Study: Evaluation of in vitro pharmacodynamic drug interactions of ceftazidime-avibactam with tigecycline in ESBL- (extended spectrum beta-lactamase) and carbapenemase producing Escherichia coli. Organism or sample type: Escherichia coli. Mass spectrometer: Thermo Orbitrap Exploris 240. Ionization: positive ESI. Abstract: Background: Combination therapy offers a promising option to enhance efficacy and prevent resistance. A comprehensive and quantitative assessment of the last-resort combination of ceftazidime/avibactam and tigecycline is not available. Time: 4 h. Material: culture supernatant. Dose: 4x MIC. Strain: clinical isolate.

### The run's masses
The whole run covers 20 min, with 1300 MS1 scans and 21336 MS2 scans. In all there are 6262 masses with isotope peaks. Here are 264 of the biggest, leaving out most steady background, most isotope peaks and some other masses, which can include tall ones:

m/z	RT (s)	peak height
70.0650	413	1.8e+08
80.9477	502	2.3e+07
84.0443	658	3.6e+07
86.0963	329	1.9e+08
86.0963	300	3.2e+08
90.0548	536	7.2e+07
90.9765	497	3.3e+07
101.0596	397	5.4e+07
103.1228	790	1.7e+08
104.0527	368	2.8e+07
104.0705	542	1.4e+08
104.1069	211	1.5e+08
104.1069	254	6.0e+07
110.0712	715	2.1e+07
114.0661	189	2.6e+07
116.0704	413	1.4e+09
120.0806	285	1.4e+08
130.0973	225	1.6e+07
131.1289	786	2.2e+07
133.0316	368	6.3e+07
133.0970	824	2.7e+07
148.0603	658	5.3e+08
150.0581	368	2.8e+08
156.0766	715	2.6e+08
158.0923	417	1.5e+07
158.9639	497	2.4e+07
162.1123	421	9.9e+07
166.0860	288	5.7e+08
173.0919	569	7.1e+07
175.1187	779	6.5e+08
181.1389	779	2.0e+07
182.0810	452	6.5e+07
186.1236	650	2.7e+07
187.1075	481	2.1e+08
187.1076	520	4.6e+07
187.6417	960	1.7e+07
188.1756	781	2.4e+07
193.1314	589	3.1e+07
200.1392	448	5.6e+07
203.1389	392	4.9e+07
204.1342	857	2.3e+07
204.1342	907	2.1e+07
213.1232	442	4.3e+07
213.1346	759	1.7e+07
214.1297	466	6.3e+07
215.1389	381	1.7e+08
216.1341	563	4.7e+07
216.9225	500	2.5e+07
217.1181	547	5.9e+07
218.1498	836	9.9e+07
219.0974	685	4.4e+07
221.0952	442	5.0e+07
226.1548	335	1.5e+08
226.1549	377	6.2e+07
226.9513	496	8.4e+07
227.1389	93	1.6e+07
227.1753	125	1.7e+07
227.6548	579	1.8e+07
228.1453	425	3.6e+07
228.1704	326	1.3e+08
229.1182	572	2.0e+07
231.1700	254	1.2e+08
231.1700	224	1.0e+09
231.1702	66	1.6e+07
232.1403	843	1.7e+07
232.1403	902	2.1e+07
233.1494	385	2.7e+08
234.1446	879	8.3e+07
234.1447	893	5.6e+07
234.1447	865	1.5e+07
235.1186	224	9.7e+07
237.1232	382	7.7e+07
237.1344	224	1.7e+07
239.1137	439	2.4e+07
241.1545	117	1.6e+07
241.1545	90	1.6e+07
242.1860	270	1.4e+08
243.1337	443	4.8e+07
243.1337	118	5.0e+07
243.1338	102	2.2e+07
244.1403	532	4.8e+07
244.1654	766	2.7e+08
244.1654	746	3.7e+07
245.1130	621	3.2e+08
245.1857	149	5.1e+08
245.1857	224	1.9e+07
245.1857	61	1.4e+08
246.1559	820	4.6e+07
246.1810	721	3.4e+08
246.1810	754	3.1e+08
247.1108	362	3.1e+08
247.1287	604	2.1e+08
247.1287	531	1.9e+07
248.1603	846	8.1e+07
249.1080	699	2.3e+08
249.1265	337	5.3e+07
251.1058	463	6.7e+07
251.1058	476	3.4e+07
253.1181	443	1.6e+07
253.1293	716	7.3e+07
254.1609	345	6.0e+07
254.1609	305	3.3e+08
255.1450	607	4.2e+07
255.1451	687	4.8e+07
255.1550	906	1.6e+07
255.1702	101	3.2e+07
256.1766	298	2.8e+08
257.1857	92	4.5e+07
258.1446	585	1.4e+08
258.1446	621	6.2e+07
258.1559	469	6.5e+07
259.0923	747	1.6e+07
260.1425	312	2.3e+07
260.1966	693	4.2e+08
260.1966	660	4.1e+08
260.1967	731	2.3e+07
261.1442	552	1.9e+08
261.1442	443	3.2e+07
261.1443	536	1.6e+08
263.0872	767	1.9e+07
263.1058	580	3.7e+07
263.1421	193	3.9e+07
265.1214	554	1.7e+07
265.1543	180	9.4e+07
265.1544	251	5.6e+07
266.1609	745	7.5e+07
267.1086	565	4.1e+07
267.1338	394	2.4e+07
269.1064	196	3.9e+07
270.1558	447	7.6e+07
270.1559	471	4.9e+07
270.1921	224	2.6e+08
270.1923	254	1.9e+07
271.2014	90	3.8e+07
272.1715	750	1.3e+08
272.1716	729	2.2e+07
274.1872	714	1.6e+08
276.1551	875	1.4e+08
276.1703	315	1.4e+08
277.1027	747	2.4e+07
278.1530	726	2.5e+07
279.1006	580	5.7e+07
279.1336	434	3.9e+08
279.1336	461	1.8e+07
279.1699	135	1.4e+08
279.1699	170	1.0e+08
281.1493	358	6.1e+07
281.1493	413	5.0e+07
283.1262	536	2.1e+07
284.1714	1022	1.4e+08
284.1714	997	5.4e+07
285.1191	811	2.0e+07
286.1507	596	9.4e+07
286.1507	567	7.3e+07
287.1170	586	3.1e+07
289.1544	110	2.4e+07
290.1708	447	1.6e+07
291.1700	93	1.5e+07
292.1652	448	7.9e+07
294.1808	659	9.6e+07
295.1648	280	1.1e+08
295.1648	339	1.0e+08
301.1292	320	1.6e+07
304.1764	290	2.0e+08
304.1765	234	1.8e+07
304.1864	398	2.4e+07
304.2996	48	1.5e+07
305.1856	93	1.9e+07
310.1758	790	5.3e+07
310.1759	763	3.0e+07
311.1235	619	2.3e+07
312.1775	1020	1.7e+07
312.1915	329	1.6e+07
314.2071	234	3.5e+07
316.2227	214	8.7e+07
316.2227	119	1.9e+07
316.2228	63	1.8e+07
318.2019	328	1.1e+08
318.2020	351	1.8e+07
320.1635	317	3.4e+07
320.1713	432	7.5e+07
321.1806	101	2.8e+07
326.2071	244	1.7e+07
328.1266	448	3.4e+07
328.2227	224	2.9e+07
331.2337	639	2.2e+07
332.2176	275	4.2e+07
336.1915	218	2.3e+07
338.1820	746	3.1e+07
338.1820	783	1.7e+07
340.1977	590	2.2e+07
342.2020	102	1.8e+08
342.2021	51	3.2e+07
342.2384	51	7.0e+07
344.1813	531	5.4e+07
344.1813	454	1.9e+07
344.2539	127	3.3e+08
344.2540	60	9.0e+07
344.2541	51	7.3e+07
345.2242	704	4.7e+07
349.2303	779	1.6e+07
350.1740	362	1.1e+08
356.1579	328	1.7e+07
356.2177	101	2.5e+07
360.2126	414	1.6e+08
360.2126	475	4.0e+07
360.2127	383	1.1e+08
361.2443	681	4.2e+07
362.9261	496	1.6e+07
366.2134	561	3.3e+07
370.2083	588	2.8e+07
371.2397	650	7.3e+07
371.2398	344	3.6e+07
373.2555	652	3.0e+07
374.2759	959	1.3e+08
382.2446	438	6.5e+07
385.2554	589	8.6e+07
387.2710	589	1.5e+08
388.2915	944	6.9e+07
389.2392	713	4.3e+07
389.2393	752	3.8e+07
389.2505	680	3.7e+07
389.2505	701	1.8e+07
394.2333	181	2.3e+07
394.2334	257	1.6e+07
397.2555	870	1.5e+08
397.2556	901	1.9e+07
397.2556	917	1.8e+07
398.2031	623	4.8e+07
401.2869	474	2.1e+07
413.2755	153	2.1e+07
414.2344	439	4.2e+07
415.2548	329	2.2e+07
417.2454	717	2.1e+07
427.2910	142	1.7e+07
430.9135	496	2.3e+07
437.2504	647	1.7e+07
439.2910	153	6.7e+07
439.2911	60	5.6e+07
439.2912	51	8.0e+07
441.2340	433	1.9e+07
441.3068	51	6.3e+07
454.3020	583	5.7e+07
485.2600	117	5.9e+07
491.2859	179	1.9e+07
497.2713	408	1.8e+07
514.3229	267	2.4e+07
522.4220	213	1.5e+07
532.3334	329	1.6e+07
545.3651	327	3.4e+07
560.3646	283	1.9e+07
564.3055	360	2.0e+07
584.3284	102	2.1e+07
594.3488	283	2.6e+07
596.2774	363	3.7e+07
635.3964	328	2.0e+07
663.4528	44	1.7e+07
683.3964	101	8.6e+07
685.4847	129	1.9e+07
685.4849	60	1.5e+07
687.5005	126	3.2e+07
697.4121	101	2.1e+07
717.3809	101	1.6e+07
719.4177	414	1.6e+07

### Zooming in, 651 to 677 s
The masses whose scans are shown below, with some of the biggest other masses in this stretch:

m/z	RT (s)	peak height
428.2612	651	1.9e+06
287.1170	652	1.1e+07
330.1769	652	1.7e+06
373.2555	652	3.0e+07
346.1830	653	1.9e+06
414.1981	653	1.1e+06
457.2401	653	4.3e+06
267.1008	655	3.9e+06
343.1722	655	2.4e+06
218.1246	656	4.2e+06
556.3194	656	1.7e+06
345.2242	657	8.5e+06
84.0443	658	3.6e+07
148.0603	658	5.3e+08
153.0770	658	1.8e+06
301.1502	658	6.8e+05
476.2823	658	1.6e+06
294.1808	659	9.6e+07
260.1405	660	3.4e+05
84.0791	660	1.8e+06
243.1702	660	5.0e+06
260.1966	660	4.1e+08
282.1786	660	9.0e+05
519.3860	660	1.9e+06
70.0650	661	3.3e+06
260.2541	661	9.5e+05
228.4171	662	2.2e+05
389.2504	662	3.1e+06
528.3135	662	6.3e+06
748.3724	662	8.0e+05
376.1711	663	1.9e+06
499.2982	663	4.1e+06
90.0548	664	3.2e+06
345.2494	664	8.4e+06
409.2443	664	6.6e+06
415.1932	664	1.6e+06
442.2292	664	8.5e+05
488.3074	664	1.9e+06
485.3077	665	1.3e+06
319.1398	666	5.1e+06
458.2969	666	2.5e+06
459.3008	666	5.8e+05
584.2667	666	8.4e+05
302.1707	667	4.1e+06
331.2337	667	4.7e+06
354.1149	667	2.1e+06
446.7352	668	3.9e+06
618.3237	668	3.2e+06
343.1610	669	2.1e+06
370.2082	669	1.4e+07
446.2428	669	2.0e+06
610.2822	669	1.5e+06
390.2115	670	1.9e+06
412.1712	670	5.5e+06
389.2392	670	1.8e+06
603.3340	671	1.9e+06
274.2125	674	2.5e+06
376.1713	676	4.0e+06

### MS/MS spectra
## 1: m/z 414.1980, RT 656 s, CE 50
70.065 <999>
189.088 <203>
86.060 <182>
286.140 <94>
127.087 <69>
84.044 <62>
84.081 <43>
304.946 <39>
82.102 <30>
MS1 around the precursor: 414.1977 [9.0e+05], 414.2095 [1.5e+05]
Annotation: Ion C17H28N5O7+, likely [M+H]+ of C17H27N5O7; structure open.
Assigned peaks: m/z 286.140 C12H20N3O5+; m/z 189.088 C7H13N2O4+; m/z 127.087 C6H11N2O+; m/z 86.060 C4H8NO+; m/z 84.081 C5H10N+; m/z 84.044 C4H6NO+; m/z 70.065 C4H8N+

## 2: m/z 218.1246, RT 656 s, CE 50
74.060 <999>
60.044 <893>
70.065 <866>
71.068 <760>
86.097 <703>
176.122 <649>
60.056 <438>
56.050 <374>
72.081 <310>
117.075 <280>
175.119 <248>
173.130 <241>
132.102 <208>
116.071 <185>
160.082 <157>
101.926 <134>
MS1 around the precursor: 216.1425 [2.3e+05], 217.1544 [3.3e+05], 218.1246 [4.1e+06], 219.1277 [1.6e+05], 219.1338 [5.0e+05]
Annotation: Ion C7H16N5O3+, likely [M+H]+ of C7H15N5O3; structure open.
Assigned peaks: m/z 175.119 C6H15N4O2+ loss of HNCO; m/z 116.071 C5H10NO2+; m/z 86.097 C5H12N+; m/z 74.060 C3H8NO+; m/z 72.081 C4H10N+; m/z 70.065 C4H8N+; m/z 60.044 C2H6NO+; m/z 56.050 C3H6N+

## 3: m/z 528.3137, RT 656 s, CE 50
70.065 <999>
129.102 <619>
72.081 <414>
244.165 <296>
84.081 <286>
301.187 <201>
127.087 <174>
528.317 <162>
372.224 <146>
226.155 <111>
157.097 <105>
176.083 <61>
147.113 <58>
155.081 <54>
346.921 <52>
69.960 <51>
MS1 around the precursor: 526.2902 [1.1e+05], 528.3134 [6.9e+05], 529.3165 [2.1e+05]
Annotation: Ion C23H42N7O7+, likely [M+H]+ of C23H41N7O7; structure open.
Assigned peaks: m/z 528.317 C23H42N7O7+ (precursor); m/z 372.224 C16H30N5O5+; m/z 301.187 C13H25N4O4+; m/z 244.165 C11H22N3O3+; m/z 226.155 C11H20N3O2+; m/z 157.097 C7H13N2O2+; m/z 155.081 C7H11N2O2+; m/z 147.113 C6H15N2O2+; m/z 129.102 C6H13N2O+; m/z 127.087 C6H11N2O+; m/z 84.081 C5H10N+; m/z 72.081 C4H10N+; m/z 70.065 C4H8N+

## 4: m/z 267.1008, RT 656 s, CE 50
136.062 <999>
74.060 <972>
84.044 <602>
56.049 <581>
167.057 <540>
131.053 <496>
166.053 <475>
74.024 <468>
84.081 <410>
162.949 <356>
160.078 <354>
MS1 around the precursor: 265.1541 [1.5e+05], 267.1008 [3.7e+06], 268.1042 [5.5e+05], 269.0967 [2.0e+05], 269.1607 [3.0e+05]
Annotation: Ion C9H19N2O5S+, likely [M+H]+ of C9H18N2O5S; structure open.
Assigned peaks: m/z 167.057 C8H9NO3+•; m/z 166.053 C5H12NO3S+; m/z 160.078 C7H14NOS+; m/z 136.062 C7H8N2O+•; m/z 131.053 C6H11OS+; m/z 84.081 C5H10N+; m/z 84.044 C4H6NO+; m/z 74.060 C3H8NO+; m/z 74.024 C2H4NO2+; m/z 56.049 C3H6N+

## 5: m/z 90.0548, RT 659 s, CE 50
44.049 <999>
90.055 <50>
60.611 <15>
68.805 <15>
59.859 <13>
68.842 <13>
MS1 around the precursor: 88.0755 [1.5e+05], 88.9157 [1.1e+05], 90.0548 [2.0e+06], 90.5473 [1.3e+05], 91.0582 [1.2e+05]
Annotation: Ion C3H8NO2+, likely [M+H]+ of C3H7NO2; structure open. This scan alone may not settle the call.
Possible structures for C3H7NO2 [M+H]+ (probability): Alanine, CC(N)C(=O)O: 0.31; beta-Alanine, NCCC(=O)O: 0.04; Sarcosine, CNCC(=O)O: 0.04; something else: 0.61
Assigned peaks: m/z 90.055 C3H8NO2+ (precursor); m/z 44.049 C2H6N+ loss of CH2O2

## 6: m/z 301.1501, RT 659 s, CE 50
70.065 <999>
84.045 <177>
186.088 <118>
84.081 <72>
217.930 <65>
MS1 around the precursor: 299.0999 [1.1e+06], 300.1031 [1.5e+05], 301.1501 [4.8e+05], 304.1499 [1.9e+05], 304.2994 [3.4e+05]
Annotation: [M+H]+ of C12H20N4O5; probably Pro-Gln-Gly, NC(=O)CCC(NC(=O)C1CCCN1)C(=O)NCC(=O)O or a near isomer. This scan alone may not settle the call.
Assigned peaks: m/z 84.081 C5H10N+; m/z 84.045 C4H6NO+; m/z 70.065 C4H8N+

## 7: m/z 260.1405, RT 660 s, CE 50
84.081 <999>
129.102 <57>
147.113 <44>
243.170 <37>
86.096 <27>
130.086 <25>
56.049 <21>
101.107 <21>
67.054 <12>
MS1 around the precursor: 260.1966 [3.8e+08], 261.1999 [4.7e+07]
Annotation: By mass alone: 84.081 C5H10N+. Often a marker: 84.081 (lysine or pipecolate immonium); isomers are possible. Candidate ion formulas, none certain: C12H23NO3P+ 0.23. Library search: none. The spectrum may be mixed.

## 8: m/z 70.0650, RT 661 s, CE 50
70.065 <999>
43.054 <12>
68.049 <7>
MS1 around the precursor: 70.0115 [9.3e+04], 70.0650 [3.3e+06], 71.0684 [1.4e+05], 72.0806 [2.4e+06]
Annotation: Ion formula C4H8N+; adduct and structure open. May be an in-source fragment.
Assigned peaks: m/z 70.065 C4H8N+ (precursor); m/z 43.054 C3H7+ loss of HCN

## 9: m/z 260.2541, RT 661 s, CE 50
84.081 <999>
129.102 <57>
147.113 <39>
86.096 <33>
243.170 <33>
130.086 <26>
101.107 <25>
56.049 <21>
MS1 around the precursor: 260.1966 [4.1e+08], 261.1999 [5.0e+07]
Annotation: No confident formula. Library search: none. The spectrum may be mixed.

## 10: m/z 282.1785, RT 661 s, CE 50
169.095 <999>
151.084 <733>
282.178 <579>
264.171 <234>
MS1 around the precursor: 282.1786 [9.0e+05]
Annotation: Tentative composition C12H25N3NaO3+. Class: Carboxylic acids and derivatives.
Assigned peaks: m/z 282.178 C12H25N3NaO3+ (precursor); m/z 169.095 C6H14N2NaO2+; m/z 151.084 C6H12N2NaO+

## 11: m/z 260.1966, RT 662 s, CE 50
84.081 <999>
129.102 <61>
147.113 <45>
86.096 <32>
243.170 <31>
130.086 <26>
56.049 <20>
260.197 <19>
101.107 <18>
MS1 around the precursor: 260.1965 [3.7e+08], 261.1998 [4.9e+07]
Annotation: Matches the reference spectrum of H-Lys-Leu-OH. Formula C12H25N3O3, ion [M+H]+, structure CC(C)CC(NC(=O)C(N)CCCCN)C(=O)O. Stereochemistry is not determined.
Assigned peaks: m/z 260.197 C12H26N3O3+ (precursor); m/z 243.170 C12H23N2O3+ loss of NH3; m/z 147.113 C6H15N2O2+; m/z 130.086 C6H12NO2+; m/z 129.102 C6H13N2O+; m/z 101.107 C5H13N2+; m/z 86.096 C5H12N+; m/z 84.081 C5H10N+; m/z 56.049 C3H6N+

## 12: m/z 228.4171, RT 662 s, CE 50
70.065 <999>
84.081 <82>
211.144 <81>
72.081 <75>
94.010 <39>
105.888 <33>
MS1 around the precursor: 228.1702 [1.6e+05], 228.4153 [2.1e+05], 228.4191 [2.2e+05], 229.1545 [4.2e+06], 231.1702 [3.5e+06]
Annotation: No confident formula. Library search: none. The spectrum may be mixed.

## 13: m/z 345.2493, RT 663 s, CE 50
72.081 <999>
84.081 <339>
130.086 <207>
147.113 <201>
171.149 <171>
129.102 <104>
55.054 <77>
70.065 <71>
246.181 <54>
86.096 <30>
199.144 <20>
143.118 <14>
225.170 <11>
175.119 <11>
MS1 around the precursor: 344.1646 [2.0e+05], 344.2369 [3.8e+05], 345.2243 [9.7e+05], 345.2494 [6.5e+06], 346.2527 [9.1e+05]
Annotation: Tentatively valylvalyllysine, CC(C)C(N)C(=O)NC(C(=O)NC(CCCCN)C(=O)O)C(C)C or a related isomer (C16H32N4O4, [M+H]+).
Assigned peaks: m/z 246.181 C11H24N3O3+ loss of C5H9NO; m/z 171.149 C9H19N2O+; m/z 147.113 C6H15N2O2+; m/z 130.086 C6H12NO2+; m/z 129.102 C6H13N2O+; m/z 84.081 C5H10N+; m/z 72.081 C4H10N+; m/z 70.065 C4H8N+; m/z 55.054 C4H7+

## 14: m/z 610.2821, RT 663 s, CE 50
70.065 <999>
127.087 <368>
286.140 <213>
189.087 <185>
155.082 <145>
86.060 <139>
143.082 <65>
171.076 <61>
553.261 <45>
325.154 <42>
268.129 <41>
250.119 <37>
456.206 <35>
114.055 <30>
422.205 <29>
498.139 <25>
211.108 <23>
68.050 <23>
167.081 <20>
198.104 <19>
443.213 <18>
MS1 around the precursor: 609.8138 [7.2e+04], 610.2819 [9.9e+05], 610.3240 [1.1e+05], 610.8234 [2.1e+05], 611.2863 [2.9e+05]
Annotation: Tentatively NCC(=O)N1CCCC1C(=O)N1CC(O)CC1C(=O)NCC(=O)N1CCCC1C(=O)N1CC(O)CC1C(=O)NCC(=O)O or a related isomer (C26H39N7O10, [M+H]+).
Assigned peaks: m/z 553.261 C24H37N6O9+ loss of C2H3NO; m/z 325.154 C19H21N2O3+; m/z 189.087 C7H13N2O4+; m/z 171.076 C7H11N2O3+; m/z 155.082 C7H11N2O2+; m/z 143.082 C6H11N2O2+; m/z 127.087 C6H11N2O+; m/z 86.060 C4H8NO+; m/z 70.065 C4H8N+

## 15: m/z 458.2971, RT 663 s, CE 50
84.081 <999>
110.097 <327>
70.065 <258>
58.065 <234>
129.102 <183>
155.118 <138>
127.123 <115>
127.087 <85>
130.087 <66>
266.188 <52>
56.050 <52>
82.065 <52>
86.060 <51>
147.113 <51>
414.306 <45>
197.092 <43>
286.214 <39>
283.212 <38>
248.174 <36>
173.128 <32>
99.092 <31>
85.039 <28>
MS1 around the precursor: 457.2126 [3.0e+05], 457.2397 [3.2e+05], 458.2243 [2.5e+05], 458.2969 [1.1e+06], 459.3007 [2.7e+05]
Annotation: Candidate ion formulas, none certain: C21H40N5O6+ 0.58. If right, neutral C21H39N5O6, [M+H]+. Assuming C21H40N5O6+: assigned ions: 414.306 C20H40N5O4+, 197.092 C9H13N2O3+, 155.118 C8H15N2O+, 147.113 C6H15N2O2+, 130.087 C6H12NO2+, 129.102 C6H13N2O+, 127.123 C7H15N2+, 127.087 C6H11N2O+, 110.097 C7H12N+, 86.060 C4H8NO+, 84.081 C5H10N+, 82.065 C5H8N+, 70.065 C4H8N+, 58.065 C3H8N+, 56.050 C3H6N+. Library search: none.

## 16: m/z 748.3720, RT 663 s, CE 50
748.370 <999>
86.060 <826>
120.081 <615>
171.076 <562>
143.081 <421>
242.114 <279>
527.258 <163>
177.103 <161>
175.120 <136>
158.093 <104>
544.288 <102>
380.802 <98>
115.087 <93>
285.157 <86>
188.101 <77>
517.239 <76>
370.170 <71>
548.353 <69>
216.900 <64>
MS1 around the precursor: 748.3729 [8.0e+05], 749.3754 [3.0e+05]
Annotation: Tentative composition C32H50N11O10+.
Assigned peaks: m/z 748.370 C32H50N11O10+ (precursor); m/z 544.288 C26H38N7O6+; m/z 527.258 C21H35N8O8+; m/z 370.170 C14H28NO10+; m/z 285.157 C13H17N8+; m/z 177.103 C10H13N2O+; m/z 175.120 C6H15N4O2+; m/z 171.076 C7H11N2O3+; m/z 158.093 C6H12N3O2+; m/z 143.081 C6H11N2O2+; m/z 120.081 C8H10N+; m/z 115.087 C5H11N2O+; m/z 86.060 C4H8NO+

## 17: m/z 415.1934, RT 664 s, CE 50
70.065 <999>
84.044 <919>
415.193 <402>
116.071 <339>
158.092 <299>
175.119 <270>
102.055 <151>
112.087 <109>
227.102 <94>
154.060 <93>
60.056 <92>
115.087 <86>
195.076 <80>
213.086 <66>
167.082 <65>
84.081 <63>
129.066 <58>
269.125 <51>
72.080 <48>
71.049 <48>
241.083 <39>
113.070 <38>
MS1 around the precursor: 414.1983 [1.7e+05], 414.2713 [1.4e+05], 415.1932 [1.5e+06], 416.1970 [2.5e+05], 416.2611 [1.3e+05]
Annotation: Tentatively NC(N)=NCCCC(NC(=O)C(CCC(=O)O)NC(=O)C1CCC(=O)N1)C(=O)O or a related isomer (C16H26N6O7, [M+H]+).
Assigned peaks: m/z 415.193 C16H27N6O7+ (precursor); m/z 227.102 C10H15N2O4+; m/z 213.086 C9H13N2O4+; m/z 195.076 C9H11N2O3+; m/z 175.119 C6H15N4O2+; m/z 167.082 C8H11N2O2+; m/z 158.092 C6H12N3O2+; m/z 154.060 C6H8N3O2+; m/z 129.066 C5H9N2O2+; m/z 116.071 C5H10NO2+; m/z 115.087 C5H11N2O+; m/z 112.087 C5H10N3+; m/z 102.055 C4H8NO2+; m/z 84.081 C5H10N+; m/z 84.044 C4H6NO+; m/z 72.080 C4H10N+; m/z 71.049 C4H7O+; m/z 70.065 C4H8N+

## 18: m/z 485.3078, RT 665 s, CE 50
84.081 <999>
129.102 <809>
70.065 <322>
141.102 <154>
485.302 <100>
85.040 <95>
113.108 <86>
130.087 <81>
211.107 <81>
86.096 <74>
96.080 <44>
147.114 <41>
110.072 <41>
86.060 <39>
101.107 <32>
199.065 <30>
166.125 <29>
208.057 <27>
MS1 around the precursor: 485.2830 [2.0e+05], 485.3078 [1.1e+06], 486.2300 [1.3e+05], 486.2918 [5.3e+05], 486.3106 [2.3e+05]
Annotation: Tentative composition C22H41N6O6+. This scan alone may not settle the call.
Assigned peaks: m/z 485.302 C22H41N6O6+ (precursor); m/z 211.107 C10H15N2O3+; m/z 141.102 C7H13N2O+; m/z 130.087 C6H12NO2+; m/z 129.102 C6H13N2O+; m/z 113.108 C6H13N2+; m/z 110.072 C5H8N3+; m/z 96.080 C6H10N+; m/z 86.096 C5H12N+; m/z 85.040 C3H5N2O+; m/z 84.081 C5H10N+; m/z 70.065 C4H8N+

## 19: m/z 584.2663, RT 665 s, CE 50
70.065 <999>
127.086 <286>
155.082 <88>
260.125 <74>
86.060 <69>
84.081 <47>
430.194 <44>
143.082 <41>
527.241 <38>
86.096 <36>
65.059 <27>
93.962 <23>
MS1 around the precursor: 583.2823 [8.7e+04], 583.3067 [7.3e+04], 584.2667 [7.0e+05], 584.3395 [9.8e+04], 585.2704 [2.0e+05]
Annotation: Ion C24H38N7O10+, likely [M+H]+ of C24H37N7O10; structure open. Class: Polypeptides.
Possible structures for C24H37N7O10 [M+H]+ (probability): CC(NC(=O)CNC(=O)C1CC(O)CN1C(=O)CNC(=O)C1CC(O)CN1C(=O)C1CCCN1C(=O)CN)C(=O)O (in silico): 0.13; something else: 0.87
Assigned peaks: m/z 430.194 C17H28N5O8+; m/z 155.082 C7H11N2O2+; m/z 143.082 C6H11N2O2+; m/z 127.086 C6H11N2O+; m/z 86.060 C4H8NO+; m/z 84.081 C5H10N+; m/z 70.065 C4H8N+

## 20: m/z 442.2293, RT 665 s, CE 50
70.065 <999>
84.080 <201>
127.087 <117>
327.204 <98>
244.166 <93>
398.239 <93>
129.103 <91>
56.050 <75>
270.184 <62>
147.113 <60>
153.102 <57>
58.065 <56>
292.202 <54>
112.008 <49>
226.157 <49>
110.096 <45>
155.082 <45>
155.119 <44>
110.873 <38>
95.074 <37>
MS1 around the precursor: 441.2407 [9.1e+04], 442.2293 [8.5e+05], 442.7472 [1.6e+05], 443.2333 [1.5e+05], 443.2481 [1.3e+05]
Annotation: Tentative composition C19H32N5O7+.
Assigned peaks: m/z 398.239 C18H32N5O5+ loss of CO2; m/z 292.202 C16H26N3O2+; m/z 155.082 C7H11N2O2+; m/z 153.102 C8H13N2O+; m/z 147.113 C6H15N2O2+; m/z 129.103 C6H13N2O+; m/z 127.087 C6H11N2O+; m/z 110.096 C7H12N+; m/z 84.080 C5H10N+; m/z 70.065 C4H8N+; m/z 58.065 C3H8N+; m/z 56.050 C3H6N+

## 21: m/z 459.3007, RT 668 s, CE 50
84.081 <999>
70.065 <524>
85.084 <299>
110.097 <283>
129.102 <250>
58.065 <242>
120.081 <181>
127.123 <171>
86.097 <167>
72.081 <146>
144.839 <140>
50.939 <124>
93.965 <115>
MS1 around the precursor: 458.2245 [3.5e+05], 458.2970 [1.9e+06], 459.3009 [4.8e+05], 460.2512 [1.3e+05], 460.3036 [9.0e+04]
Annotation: By mass alone: 129.102 C6H13N2O+, 127.123 C7H15N2+, 120.081 C8H10N+, 110.097 C7H12N+, 86.097 C5H12N+, 84.081 C5H10N+, 72.081 C4H10N+, 70.065 C4H8N+, 58.065 C3H8N+. Often a marker: 120.081 (phenylalanine immonium), 86.097 (leucine or isoleucine immonium), 84.081 (lysine or pipecolate immonium); isomers are possible. Candidate ion formulas, none certain: C30H39N2O2+ 0.47. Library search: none.

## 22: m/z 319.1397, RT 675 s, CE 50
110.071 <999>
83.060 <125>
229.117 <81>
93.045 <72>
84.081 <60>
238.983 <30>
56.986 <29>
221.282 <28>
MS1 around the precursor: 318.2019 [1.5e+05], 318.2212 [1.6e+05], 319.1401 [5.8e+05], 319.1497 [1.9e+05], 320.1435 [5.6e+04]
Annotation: Ion C15H19N4O4+, likely [M+H]+ of C15H18N4O4; structure open.
Possible structures for C15H18N4O4 [M+H]+ (probability): histidyltyrosine, NC(Cc1cnc[nH]1)C(=O)NC(Cc1ccc(O)cc1)C(=O)O: 0.46; YH dipeptide, NC(Cc1ccc(O)cc1)C(=O)NC(Cc1cnc[nH]1)C(=O)O: 0.06; something else: 0.48
Assigned peaks: m/z 110.071 C5H8N3+; m/z 93.045 C5H5N2+; m/z 84.081 C5H10N+; m/z 83.060 C4H7N2+

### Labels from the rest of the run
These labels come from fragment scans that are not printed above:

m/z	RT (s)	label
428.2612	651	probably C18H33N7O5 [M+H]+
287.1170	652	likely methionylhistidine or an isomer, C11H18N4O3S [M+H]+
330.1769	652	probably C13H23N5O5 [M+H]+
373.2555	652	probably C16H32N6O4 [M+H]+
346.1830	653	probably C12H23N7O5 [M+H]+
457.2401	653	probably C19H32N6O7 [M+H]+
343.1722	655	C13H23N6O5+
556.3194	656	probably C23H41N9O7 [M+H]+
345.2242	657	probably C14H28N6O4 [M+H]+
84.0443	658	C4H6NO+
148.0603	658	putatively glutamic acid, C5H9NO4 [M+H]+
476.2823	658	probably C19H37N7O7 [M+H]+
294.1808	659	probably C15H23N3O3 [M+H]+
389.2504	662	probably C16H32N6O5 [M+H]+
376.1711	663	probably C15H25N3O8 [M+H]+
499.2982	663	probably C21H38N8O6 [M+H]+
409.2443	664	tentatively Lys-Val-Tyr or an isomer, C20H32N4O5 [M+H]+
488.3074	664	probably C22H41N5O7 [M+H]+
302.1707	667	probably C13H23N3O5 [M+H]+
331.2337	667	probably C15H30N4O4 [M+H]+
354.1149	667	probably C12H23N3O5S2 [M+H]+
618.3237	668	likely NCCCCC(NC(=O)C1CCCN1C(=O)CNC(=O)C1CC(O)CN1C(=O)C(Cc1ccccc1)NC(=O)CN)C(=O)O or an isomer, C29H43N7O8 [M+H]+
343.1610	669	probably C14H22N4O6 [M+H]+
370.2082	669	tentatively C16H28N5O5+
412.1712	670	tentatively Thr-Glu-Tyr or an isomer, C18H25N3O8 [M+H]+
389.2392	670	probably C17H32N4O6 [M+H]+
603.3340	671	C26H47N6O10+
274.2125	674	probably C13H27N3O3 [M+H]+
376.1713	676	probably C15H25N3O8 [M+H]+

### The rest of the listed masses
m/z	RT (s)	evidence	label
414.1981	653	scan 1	probably C17H27N5O7 [M+H]+
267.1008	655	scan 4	probably C9H18N2O5S [M+H]+
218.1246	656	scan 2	probably C7H15N5O3 [M+H]+
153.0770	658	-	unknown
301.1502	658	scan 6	likely Pro-Gln-Gly or an isomer, C12H20N4O5 [M+H]+
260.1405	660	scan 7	unknown
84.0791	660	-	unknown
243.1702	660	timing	probably [M+H-NH3]+ of the molecule that gives 260.1966 (putatively H-Lys-Leu-OH or an isomer)
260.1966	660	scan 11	putatively H-Lys-Leu-OH or an isomer, C12H25N3O3 [M+H]+
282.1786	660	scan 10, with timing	probably [M+Na]+ of the molecule that gives 260.1966 (putatively H-Lys-Leu-OH or an isomer)
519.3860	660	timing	probably [2M+H]+ of the molecule that gives 260.1966 (putatively H-Lys-Leu-OH or an isomer)
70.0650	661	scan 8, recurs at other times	C4H8N+ (perhaps background, or a peak's tail)
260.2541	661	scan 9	unknown
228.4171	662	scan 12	unknown
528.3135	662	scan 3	probably C23H41N7O7 [M+H]+
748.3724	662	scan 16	tentatively C32H50N11O10+
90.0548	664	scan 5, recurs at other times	probably C3H7NO2 [M+H]+ (perhaps background, or a peak's tail)
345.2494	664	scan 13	tentatively valylvalyllysine or an isomer, C16H32N4O4 [M+H]+
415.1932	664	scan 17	tentatively NC(N)=NCCCC(NC(=O)C(CCC(=O)O)NC(=O)C1CCC(=O)N1)C(=O)O or an isomer, C16H26N6O7 [M+H]+
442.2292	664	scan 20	tentatively C19H32N5O7+
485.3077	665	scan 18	tentatively C22H41N6O6+
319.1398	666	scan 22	probably C15H18N4O4 [M+H]+
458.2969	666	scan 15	unknown
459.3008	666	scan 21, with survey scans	probably an isotope peak of 458.2969
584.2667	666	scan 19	probably C24H37N7O10 [M+H]+
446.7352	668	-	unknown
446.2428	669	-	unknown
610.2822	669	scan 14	tentatively NCC(=O)N1CCCC1C(=O)N1CC(O)CC1C(=O)NCC(=O)N1CCCC1C(=O)N1CC(O)CC1C(=O)NCC(=O)O or an isomer, C26H39N7O10 [M+H]+
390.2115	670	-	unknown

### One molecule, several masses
- At 660 s, 4 masses probably come from one molecule, putatively H-Lys-Leu-OH or an isomer (C12H25N3O3): 260.1966 [M+H]+, 282.1786 [M+Na]+, 519.3860 [2M+H]+ and 243.1702 [M+H-NH3]+.